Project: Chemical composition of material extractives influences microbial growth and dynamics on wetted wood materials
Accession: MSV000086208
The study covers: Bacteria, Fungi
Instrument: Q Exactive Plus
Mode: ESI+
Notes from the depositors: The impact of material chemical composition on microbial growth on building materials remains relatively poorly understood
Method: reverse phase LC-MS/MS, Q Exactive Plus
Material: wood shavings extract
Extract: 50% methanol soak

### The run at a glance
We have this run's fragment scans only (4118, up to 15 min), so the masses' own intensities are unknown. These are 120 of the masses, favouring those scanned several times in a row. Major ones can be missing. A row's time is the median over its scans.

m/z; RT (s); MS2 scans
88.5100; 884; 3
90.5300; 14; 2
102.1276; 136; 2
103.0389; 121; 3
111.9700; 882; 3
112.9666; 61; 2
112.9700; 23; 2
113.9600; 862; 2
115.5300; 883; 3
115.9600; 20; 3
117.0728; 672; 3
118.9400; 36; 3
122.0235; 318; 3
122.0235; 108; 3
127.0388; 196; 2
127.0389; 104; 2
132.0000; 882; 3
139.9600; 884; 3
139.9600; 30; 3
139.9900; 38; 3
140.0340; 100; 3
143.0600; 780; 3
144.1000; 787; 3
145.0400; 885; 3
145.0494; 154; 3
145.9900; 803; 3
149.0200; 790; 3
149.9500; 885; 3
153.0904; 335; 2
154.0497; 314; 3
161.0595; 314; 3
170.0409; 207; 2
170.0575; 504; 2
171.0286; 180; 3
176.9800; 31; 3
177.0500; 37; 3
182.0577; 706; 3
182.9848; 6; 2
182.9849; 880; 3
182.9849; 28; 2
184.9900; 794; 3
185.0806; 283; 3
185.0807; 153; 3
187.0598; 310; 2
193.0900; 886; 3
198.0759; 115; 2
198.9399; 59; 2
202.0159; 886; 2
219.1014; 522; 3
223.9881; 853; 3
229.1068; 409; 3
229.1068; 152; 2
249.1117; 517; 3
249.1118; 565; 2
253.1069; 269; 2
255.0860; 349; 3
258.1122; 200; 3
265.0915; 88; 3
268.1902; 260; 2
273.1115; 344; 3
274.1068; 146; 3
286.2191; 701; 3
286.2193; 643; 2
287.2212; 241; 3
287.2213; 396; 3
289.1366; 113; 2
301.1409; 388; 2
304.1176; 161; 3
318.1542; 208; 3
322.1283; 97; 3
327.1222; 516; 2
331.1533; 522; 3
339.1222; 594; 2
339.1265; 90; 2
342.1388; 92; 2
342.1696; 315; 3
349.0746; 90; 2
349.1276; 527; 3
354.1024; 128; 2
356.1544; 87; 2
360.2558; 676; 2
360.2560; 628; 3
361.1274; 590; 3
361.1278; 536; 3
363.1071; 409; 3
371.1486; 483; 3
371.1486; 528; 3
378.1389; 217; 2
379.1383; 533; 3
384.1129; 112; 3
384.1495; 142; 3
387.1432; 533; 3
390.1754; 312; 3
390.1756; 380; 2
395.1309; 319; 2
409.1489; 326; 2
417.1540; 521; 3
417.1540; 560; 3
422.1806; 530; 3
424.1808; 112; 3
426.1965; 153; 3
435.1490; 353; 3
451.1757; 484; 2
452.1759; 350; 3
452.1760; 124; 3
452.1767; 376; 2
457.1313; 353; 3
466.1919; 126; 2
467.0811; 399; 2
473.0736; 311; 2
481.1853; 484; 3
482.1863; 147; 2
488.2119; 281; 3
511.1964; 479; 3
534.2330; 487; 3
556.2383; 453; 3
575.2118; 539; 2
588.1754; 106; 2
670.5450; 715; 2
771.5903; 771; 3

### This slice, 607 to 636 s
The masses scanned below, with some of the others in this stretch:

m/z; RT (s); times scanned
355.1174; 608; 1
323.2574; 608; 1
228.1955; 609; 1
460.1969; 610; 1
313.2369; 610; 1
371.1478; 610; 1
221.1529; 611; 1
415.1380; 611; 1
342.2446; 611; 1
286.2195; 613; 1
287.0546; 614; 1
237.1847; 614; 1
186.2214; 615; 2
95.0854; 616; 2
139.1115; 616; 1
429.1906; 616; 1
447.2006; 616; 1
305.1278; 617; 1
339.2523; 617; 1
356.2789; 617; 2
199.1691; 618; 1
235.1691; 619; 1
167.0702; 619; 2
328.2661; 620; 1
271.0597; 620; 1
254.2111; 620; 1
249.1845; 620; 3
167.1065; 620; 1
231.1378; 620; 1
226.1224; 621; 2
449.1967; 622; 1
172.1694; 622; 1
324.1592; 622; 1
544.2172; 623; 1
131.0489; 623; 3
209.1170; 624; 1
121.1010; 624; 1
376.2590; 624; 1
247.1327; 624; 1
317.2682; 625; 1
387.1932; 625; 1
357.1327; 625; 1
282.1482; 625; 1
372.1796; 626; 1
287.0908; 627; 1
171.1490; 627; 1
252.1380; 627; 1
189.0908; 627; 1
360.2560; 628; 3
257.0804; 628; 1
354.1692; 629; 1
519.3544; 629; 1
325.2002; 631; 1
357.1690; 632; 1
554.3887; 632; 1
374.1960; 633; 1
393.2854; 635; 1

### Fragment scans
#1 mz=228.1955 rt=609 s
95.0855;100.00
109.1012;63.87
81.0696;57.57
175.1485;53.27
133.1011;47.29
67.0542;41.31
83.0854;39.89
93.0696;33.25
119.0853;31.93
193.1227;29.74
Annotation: Ion formula C13H26NO2+; adduct and structure open. Class: Fatty Acyls.
Peaks: 175.1485 C13H19+; 133.1011 C10H13+; 119.0853 C9H11+; 109.1012 C8H13+; 95.0855 C7H11+; 93.0696 C7H9+; 83.0854 C6H11+; 81.0696 C6H9+; 67.0542 C5H7+

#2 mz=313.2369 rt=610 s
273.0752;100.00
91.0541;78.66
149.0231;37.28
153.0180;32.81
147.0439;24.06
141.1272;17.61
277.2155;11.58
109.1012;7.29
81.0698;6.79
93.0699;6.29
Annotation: Ion formula probably C18H33O4+.

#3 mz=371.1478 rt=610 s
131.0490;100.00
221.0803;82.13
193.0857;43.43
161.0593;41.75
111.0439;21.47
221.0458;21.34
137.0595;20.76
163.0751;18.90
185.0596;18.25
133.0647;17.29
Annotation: Ion formula probably C21H23O6+.
Peaks: 221.0803 C12H13O4+; 193.0857 C11H13O3+; 185.0596 C12H9O2+; 163.0751 C10H11O2+; 161.0593 C10H9O2+; 137.0595 C8H9O2+; 133.0647 C9H9O+; 131.0490 C9H7O+; 111.0439 C6H7O2+

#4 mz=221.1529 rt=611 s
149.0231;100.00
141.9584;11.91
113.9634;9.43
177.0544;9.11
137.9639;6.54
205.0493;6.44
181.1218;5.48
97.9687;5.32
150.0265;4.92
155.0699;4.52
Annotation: Ion formula probably C14H21O2+. This scan alone may not settle the call. Some main peaks are unassigned, so the spectrum may be mixed.

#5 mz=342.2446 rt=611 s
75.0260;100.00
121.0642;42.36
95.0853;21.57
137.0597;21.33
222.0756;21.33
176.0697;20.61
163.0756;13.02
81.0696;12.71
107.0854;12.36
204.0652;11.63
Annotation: Ranked ion formulas (unconfirmed): C19H36NO2S+, score 0.34. By mass alone: 137.0597 C8H9O2+, 107.0854 C8H11+, 95.0853 C7H11+, 81.0696 C6H9+.

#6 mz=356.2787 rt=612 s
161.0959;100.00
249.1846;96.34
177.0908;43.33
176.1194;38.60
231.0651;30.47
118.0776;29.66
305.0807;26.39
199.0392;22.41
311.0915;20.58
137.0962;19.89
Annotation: Ion formula probably C20H38NO4+.
Peaks: 177.0908 C11H13O2+; 176.1194 C12H16O+•; 161.0959 C11H13O+; 137.0962 C9H13O+; 118.0776 C9H10+•

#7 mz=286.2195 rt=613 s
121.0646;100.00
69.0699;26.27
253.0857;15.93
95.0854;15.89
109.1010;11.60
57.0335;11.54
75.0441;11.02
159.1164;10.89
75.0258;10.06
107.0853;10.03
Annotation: Formula only (level 4): ion C16H32NOS+; adduct uncertain.
Peaks: 121.0646 C8H9O+; 109.1010 C8H13+; 107.0853 C8H11+; 95.0854 C7H11+; 75.0258 C3H7S+; 69.0699 C5H9+; 57.0335 C3H5O+

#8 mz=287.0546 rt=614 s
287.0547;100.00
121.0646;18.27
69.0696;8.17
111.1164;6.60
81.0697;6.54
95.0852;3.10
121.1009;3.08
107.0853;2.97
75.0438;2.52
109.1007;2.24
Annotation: By mass alone: 81.0697 C6H9+, 75.0438 C3H7O2+, 69.0696 C5H9+.

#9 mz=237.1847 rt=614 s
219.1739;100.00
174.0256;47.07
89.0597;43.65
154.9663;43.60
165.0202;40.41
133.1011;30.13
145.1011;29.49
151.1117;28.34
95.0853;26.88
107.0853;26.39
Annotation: Ion C15H25O2+, likely [M+H]+ of C15H24O2; structure open.
Peaks: 219.1739 C15H23O+; 151.1117 C10H15O+; 133.1011 C10H13+; 107.0853 C8H11+; 95.0853 C7H11+
Possible structures for C15H24O2 [M+H]+ (probability): 14% Capsidiol, C=C(C)C1CC=C2C(O)CC(O)C(C)C2(C)C1; 86% other

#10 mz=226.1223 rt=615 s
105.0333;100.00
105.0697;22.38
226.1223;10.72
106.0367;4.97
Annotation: Ion formula C15H16NO+; adduct and structure open. Class: Benzene and substituted derivatives.
Peaks: 226.1223 precursor; 105.0697 C8H9+; 105.0333 C7H5O+

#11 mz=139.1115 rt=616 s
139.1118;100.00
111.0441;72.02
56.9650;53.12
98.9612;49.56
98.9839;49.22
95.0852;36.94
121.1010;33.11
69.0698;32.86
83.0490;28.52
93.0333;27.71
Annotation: Ion formula C9H15O+; adduct and structure open.

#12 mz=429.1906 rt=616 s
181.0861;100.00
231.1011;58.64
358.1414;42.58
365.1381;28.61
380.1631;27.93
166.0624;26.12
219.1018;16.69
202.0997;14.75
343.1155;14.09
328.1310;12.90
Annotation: Tentatively epiyangambin, COc1cc(C2OCC3C(c4cc(OC)c(OC)c(OC)c4)OCC23)cc(OC)c1OC (C24H30O8, [M+H-H2O]+).
Peaks: 365.1381 C22H21O5+; 358.1414 C20H22O6+•; 328.1310 C19H20O5+•; 231.1011 C14H15O3+; 219.1018 C13H15O3+; 181.0861 C10H13O3+; 166.0624 C9H10O3+•
Possible structures for C24H30O8 [M+H-H2O]+ (probability): 57% epiyangambin, COc1cc(C2OCC3C(c4cc(OC)c(OC)c(OC)c4)OCC23)cc(OC)c1OC; 43% other

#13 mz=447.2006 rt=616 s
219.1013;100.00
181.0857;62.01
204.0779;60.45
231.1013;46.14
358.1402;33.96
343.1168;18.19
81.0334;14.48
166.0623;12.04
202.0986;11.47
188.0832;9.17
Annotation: Comes out with scan 12, and together they fit one molecule, C24H30O8, as [M+H-H2O]+ there and [M+H]+ here. [M+H]+ of epiyangambin (C24H30O8); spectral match. COc1cc(C2OCC3C(c4cc(OC)c(OC)c(OC)c4)OCC23)cc(OC)c1OC A positional isomer or stereoisomer could give the same spectrum.
Peaks: 358.1402 C20H22O6+•; 343.1168 C19H19O6+; 231.1013 C14H15O3+; 219.1013 C13H15O3+; 204.0779 C12H12O3+•; 202.0986 C13H14O2+•; 181.0857 C10H13O3+; 166.0623 C9H10O3+•; 81.0334 C5H5O+

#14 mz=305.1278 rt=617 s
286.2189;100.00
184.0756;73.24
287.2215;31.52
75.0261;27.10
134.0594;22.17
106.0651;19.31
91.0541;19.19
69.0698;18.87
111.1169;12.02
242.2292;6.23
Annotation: By mass alone: 111.1169 C8H15+, 106.0651 C7H8N+, 91.0541 C7H7+, 69.0698 C5H9+.

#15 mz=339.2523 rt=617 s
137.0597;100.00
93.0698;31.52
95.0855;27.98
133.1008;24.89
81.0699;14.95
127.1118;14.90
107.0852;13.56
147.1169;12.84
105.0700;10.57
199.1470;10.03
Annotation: Ion C20H35O4+, likely [M+H]+ of C20H34O4; structure open.
Peaks: 147.1169 C11H15+; 137.0597 C8H9O2+; 133.1008 C10H13+; 127.1118 C8H15O+; 107.0852 C8H11+; 105.0700 C8H9+; 95.0855 C7H11+; 93.0698 C7H9+; 81.0699 C6H9+

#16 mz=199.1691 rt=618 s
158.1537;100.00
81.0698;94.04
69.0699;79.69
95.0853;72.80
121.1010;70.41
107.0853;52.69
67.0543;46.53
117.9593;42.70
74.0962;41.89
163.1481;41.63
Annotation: Ion C12H23O2+, likely [M+H]+ of C12H22O2; structure open.
Peaks: 163.1481 C12H19+; 121.1010 C9H13+; 107.0853 C8H11+; 95.0853 C7H11+; 81.0698 C6H9+; 69.0699 C5H9+; 67.0543 C5H7+

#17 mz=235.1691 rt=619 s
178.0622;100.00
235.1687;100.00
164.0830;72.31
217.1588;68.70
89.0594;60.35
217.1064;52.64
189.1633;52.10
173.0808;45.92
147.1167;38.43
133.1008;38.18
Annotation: Ion C15H23O2+, likely [M+H]+ of C15H22O2; structure open.
Peaks: 235.1687 precursor; 217.1588 C15H21O+; 189.1633 C14H21+; 164.0830 C10H12O2+•; 147.1167 C11H15+; 133.1008 C10H13+

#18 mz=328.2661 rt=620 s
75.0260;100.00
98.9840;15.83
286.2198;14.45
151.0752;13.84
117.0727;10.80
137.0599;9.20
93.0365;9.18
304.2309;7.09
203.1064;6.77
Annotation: Ranked ion formulas (unconfirmed): C19H38NOS+, score 0.38. Losses from the precursor: C3H6 to 286.2198.

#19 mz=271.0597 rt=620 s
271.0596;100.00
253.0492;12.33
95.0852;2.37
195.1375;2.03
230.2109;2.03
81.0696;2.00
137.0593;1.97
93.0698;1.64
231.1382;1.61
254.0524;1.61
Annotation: Ion formula C15H11O5+; adduct and structure open.

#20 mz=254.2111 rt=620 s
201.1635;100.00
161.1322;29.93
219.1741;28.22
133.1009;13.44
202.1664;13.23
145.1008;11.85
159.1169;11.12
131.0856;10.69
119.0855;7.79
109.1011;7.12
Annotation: Ion C15H28NO2+, likely [M+NH4]+ of C15H24O2; structure open.
Peaks: 219.1741 C15H23O+; 201.1635 C15H21+; 161.1322 C12H17+; 159.1169 C12H15+; 133.1009 C10H13+; 131.0856 C10H11+; 119.0855 C9H11+; 109.1011 C8H13+

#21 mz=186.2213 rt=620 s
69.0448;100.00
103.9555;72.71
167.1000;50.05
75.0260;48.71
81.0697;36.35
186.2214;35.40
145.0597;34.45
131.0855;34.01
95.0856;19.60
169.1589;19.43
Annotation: Ion formula probably C12H28N+. This scan alone may not settle the call. Some main peaks are unassigned, so the spectrum may be mixed.

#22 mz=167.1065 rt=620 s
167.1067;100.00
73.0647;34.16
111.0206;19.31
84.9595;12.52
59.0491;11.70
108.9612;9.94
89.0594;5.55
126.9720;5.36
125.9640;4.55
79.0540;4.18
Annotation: Ion formula C10H15O2+; adduct and structure open.
Peaks: 167.1067 precursor; 79.0540 C6H7+; 73.0647 C4H9O+; 59.0491 C3H7O+

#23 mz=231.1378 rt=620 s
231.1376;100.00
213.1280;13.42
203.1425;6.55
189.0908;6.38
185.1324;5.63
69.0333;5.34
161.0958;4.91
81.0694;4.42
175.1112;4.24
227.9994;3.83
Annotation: Ion formula C15H19O2+; adduct and structure open.
Peaks: 231.1376 precursor; 213.1280 C15H17O+; 203.1425 C14H19O+; 189.0908 C12H13O2+; 185.1324 C14H17+; 175.1112 C12H15O+; 161.0958 C11H13O+; 81.0694 C6H9+; 69.0333 C4H5O+

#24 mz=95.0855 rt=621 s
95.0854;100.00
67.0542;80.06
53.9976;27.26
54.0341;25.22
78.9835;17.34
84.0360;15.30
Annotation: Ion formula C7H11+; adduct and structure open. May be an in-source fragment.

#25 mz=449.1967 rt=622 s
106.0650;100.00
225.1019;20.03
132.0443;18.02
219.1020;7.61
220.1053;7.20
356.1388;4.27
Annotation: Ion formula probably C28H25N4O2+.
Peaks: 356.1388 C22H18N3O2+; 225.1019 C14H13N2O+; 132.0443 C8H6NO+; 106.0650 C7H8N+
Possible structures for C28H24N4O2 [M+H]+ (probability): 12% Nc1ccc(Cc2ccc(NC(=O)Nc3ccc(Cc4ccc(N=C=O)cc4)cc3)cc2)cc1; 4% O=C1Nc2ccc(cc2)Cc2ccc(cc2)NC(=O)Nc2ccc(cc2)Cc2ccc(cc2)N1 (in silico); 84% other

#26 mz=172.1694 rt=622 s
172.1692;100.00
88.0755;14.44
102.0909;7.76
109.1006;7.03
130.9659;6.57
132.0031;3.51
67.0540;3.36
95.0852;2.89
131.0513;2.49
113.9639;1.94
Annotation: Ion C10H22NO+, likely [M+H]+ of C10H21NO; structure open.
Peaks: 172.1692 precursor; 109.1006 C8H13+; 102.0909 C5H12NO+; 95.0852 C7H11+; 88.0755 C4H10NO+; 67.0540 C5H7+
Possible structures for C10H21NO [M+H]+ (probability): 23% Decanamide, CCCCCCCCCC(N)=O; 77% other

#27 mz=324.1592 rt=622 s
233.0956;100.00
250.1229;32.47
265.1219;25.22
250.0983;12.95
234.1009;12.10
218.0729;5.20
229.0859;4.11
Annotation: Ion C20H22NO3+, likely [M+H]+ of C20H21NO3; structure open.
Peaks: 265.1219 C18H17O2+; 250.1229 C17H16NO+; 250.0983 C17H14O2+•; 233.0956 C17H13O+; 229.0859 C14H13O3+
Possible structures for C20H21NO3 [M+H]+ (probability): 36% N-Acetylnornuciferine, COc1cc2c3c(c1OC)-c1ccccc1CC3N(C(C)=O)CC2; 4% N-[2-(3,4-dimethoxyphenanthren-1-yl)ethyl]acetamide, COc1cc(CCNC(C)=O)c2ccc3ccccc3c2c1OC; 60% other

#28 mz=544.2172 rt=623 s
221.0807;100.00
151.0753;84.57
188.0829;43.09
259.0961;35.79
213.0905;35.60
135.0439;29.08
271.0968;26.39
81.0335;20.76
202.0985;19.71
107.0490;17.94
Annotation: Formula only (level 4): ion C28H34NO10+; adduct uncertain.
Peaks: 271.0968 C16H15O4+; 259.0961 C15H15O4+; 221.0807 C12H13O4+; 213.0905 C14H13O2+; 202.0985 C13H14O2+•; 188.0829 C12H12O2+•; 151.0753 C9H11O2+; 135.0439 C8H7O2+; 107.0490 C7H7O+; 81.0335 C5H5O+

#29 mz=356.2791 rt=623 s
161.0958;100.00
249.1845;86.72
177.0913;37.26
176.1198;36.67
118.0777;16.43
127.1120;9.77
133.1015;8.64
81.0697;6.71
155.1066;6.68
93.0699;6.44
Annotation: Tentatively 1,4-bis(2-tert-butylperoxypropan-2-yl)benzene, CC(C)(C)OOC(C)(C)c1ccc(C(C)(C)OOC(C)(C)C)cc1 (C20H34O4, [M+NH4]+).
Peaks: 177.0913 C11H13O2+; 176.1198 C12H16O+•; 161.0958 C11H13O+; 155.1066 C9H15O2+; 133.1015 C10H13+; 127.1120 C8H15O+; 118.0777 C9H10+•; 93.0699 C7H9+; 81.0697 C6H9+
Possible structures for C20H34O4 [M+NH4]+ (probability): 55% 1,4-bis(2-tert-butylperoxypropan-2-yl)benzene, CC(C)(C)OOC(C)(C)c1ccc(C(C)(C)OOC(C)(C)C)cc1; 45% other

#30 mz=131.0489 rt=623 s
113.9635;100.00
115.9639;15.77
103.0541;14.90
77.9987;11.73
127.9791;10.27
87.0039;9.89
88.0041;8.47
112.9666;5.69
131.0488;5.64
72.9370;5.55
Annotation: Ion formula C9H7O+; adduct and structure open. This scan alone may not settle the call. Some main peaks are unassigned, so the spectrum may be mixed.

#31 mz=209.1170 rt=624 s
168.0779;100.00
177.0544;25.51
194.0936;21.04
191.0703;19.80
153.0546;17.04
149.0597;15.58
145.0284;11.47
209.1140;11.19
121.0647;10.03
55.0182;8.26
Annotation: Tentatively Elemicin, C=CCc1cc(OC)c(OC)c(OC)c1 (C12H16O3, [M+H]+).
Peaks: 194.0936 C11H14O3+•; 168.0779 C9H12O3+•; 153.0546 C8H9O3+; 149.0597 C9H9O2+; 121.0647 C8H9O+; 55.0182 C3H3O+
Possible structures for C12H16O3 [M+H]+ (probability): 50% Elemicin, C=CCc1cc(OC)c(OC)c(OC)c1; 27% gamma-Asarone, C=CCc1cc(OC)c(OC)cc1OC; 23% other

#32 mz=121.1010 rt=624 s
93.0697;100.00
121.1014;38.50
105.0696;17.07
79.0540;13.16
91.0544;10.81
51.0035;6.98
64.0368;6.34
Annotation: Ion formula C9H13+; adduct and structure open.
Peaks: 121.1014 precursor; 105.0696 C8H9+; 93.0697 C7H9+; 91.0544 C7H7+; 79.0540 C6H7+

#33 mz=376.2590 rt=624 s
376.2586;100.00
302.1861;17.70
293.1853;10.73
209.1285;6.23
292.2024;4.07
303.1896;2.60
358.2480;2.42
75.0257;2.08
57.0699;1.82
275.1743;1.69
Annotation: [M+H]+ of C21H33N3O3, probably CC(C)(C)C(=O)Nc1cc(NC(=O)C(C)(C)C)cc(NC(=O)C(C)(C)C)c1.
Peaks: 376.2586 precursor; 358.2480 C21H32N3O2+; 302.1861 C17H24N3O2+; 293.1853 C16H25N2O3+; 292.2024 C16H26N3O2+ from *Nc1cc(NC(=O)C(C)(C)C)cc(NC(=O)C(C)(C)C)c1; 275.1743 C16H23N2O2+ from *c1cc(NC(=O)C(C)(C)C)cc(NC(=O)C(C)(C)C)c1; 209.1285 C11H17N2O2+; 57.0699 C4H9+ from *C(C)(C)C
Possible structures for C21H33N3O3 [M+H]+ (probability): 76% CC(C)(C)C(=O)Nc1cc(NC(=O)C(C)(C)C)cc(NC(=O)C(C)(C)C)c1; 24% other

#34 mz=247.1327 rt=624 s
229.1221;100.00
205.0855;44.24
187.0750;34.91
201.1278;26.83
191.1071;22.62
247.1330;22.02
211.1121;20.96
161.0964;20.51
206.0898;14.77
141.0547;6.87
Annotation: Ion C15H19O3+, likely [M+H]+ of C15H18O3; structure open.
Peaks: 247.1330 precursor; 229.1221 C15H17O2+; 211.1121 C15H15O+; 205.0855 C12H13O3+; 201.1278 C14H17O+; 191.1071 C12H15O2+; 187.0750 C12H11O2+; 161.0964 C11H13O+; 141.0547 C7H9O3+
Possible structures (probability): 7% 3,4-dihydroxy-4,7-dimethyl-6-propan-2-ylnaphthalen-1-one, Cc1cc2c(cc1C(C)C)C(C)(O)C(O)=CC2=O as [M+H]+; 6% Cc1cc(O)c(C(C)C)c2c1CCC(C(=O)O)=C2 as [M+H]+; 4% Gamma-CEHC, Cc1c(O)cc2c(c1C)OC(C)(CCC(=O)O)CC2 as [M+H-H2O]+; 83% other

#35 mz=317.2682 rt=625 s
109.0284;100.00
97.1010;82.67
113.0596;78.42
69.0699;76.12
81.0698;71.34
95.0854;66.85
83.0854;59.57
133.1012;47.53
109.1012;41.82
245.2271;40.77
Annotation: Ion C18H37O4+, likely [M+H]+ of C18H36O4; structure open. Class: Fatty Acyls.
Peaks: 133.1012 C10H13+; 113.0596 C6H9O2+; 109.1012 C8H13+; 97.1010 C7H13+; 95.0854 C7H11+; 83.0854 C6H11+; 81.0698 C6H9+; 69.0699 C5H9+

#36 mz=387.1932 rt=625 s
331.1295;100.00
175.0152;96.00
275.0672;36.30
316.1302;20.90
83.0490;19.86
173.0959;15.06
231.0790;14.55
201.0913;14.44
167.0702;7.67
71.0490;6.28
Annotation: Ion formula probably C21H27N2O5+.
Peaks: 331.1295 C17H19N2O5+; 316.1302 C18H20O5+•; 201.0913 C13H13O2+; 173.0959 C12H13O+; 167.0702 C9H11O3+; 83.0490 C5H7O+; 71.0490 C4H7O+

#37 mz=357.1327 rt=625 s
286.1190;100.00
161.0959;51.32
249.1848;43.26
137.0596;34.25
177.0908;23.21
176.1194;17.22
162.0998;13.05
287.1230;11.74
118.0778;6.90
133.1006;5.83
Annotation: Ion C20H21O6+, likely [M+H]+ of C20H20O6; structure open.
Peaks: 286.1190 C17H18O4+•; 177.0908 C11H13O2+; 176.1194 C12H16O+•; 161.0959 C11H13O+; 137.0596 C8H9O2+; 133.1006 C10H13+
Possible structures (probability): 22% Conidendrin, COc1cc(C2c3cc(O)c(OC)cc3CC3C(=O)OCC32)ccc1O as [M+H]+; 6% Acutissimalignan b, COc1cc(C=C2C(=O)OCC2Cc2ccc(O)c(OC)c2)ccc1O as [M+H]+; 5% Hydroxymatairesinol, COc1cc(CC2C(=O)OCC2C(O)c2ccc(O)c(OC)c2)ccc1O as [M+H-H2O]+; 4% Pluviatolide, COc1cc(CC2C(=O)OCC2Cc2ccc3c(c2)OCO3)ccc1O as [M+H]+; 3% Balanophonin, COc1cc(C2Oc3c(OC)cc(C=CC=O)cc3C2CO)ccc1O as [M+H]+; 60% other

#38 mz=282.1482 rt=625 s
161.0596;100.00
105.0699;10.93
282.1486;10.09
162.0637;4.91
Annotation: Ion formula C18H20NO2+; adduct and structure open.
Peaks: 282.1486 precursor; 161.0596 C10H9O2+; 105.0699 C8H9+

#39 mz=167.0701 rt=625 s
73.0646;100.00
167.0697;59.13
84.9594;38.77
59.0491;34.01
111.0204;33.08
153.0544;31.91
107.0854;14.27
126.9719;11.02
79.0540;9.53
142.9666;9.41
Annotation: Ion C9H11O3+, likely [M+H]+ of C9H10O3; structure open.

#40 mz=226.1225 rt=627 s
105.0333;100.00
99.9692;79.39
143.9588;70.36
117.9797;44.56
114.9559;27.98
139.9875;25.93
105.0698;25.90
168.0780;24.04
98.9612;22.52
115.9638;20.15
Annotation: Ion formula probably C15H16NO+. Some main peaks are unassigned, so the spectrum may be mixed.

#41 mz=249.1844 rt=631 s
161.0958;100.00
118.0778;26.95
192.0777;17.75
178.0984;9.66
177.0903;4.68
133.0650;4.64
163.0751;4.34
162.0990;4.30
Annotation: Ion C16H25O2+, likely [M+H]+ of C16H24O2; structure open.
Peaks: 177.0903 C11H13O2+; 163.0751 C10H11O2+; 161.0958 C11H13O+; 133.0650 C9H9O+; 118.0778 C9H10+•

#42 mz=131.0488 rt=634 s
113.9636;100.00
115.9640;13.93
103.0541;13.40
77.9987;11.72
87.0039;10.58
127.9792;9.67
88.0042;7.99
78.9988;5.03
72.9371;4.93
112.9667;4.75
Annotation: Ion formula probably C9H7O+. May be an in-source fragment. Some main peaks are unassigned, so the spectrum may be mixed.

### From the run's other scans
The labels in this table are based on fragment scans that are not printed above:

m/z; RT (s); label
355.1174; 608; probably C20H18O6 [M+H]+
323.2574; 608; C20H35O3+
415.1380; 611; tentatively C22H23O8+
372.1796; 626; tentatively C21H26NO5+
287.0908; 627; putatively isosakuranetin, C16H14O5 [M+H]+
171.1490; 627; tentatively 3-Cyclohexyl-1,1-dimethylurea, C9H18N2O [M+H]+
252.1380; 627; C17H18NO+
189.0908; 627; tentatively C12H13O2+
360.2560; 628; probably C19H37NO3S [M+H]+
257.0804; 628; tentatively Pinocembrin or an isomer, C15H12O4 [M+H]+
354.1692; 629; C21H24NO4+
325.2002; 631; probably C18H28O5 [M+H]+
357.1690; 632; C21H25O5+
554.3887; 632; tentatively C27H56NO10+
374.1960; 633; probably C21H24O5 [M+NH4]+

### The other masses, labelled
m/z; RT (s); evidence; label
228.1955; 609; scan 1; C13H26NO2+
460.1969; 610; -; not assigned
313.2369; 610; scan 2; tentatively C18H33O4+
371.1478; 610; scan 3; tentatively C21H23O6+
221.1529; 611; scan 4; tentatively C14H21O2+ (the spectrum may be mixed)
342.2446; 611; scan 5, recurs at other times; not assigned (perhaps background, or a peak's tail)
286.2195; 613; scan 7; C16H32NOS+
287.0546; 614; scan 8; not assigned
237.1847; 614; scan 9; probably C15H24O2 [M+H]+
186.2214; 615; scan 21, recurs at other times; tentatively C12H28N+ (the spectrum may be mixed) (perhaps background, or a peak's tail)
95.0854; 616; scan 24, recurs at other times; probably C7H11+ (perhaps background, or a peak's tail)
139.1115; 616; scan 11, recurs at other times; probably C9H15O+ (perhaps background, or a peak's tail)
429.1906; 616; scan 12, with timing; probably [M+H-H2O]+ of the molecule that gives 447.2006 (putatively epiyangambin)
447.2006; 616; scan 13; putatively epiyangambin, C24H30O8 [M+H]+
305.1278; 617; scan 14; not assigned
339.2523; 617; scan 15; probably C20H34O4 [M+H]+
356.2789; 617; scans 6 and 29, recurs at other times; tentatively 1,4-bis(2-tert-butylperoxypropan-2-yl)benzene, C20H34O4 [M+NH4]+, usually a lab contaminant (perhaps background, or a peak's tail)
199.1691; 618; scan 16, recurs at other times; probably C12H22O2 [M+H]+ (perhaps background, or a peak's tail)
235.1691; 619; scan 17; probably C15H22O2 [M+H]+
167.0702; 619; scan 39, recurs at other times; probably C9H10O3 [M+H]+ (perhaps background, or a peak's tail)
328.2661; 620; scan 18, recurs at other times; not assigned (perhaps background, or a peak's tail)
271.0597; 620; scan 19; probably C15H11O5+
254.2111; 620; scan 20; probably C15H24O2 [M+NH4]+
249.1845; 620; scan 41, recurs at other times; probably C16H24O2 [M+H]+ (perhaps background, or a peak's tail)
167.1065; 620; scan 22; C10H15O2+
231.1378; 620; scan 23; C15H19O2+
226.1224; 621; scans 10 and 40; C15H16NO+
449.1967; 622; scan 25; tentatively C28H25N4O2+
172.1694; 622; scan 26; probably C10H21NO [M+H]+
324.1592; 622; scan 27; probably C20H21NO3 [M+H]+
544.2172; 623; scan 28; C28H34NO10+
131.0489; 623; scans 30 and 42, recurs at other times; probably C9H7O+ (the spectrum may be mixed) (perhaps background, or a peak's tail)
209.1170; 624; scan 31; tentatively Elemicin, C12H16O3 [M+H]+
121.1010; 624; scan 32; C9H13+
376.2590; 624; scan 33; likely CC(C)(C)C(=O)Nc1cc(NC(=O)C(C)(C)C)cc(NC(=O)C(C)(C)C)c1, C21H33N3O3 [M+H]+, usually a lab contaminant
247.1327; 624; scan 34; probably C15H18O3 [M+H]+
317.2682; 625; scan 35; probably C18H36O4 [M+H]+
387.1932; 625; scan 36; tentatively C21H27N2O5+
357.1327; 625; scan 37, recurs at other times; probably C20H20O6 [M+H]+ (perhaps background, or a peak's tail)
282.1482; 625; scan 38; C18H20NO2+
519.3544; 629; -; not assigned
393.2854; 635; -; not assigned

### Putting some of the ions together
- At 616 s, 2 masses probably come from one molecule, putatively epiyangambin (C24H30O8): 447.2006 [M+H]+ and 429.1906 [M+H-H2O]+.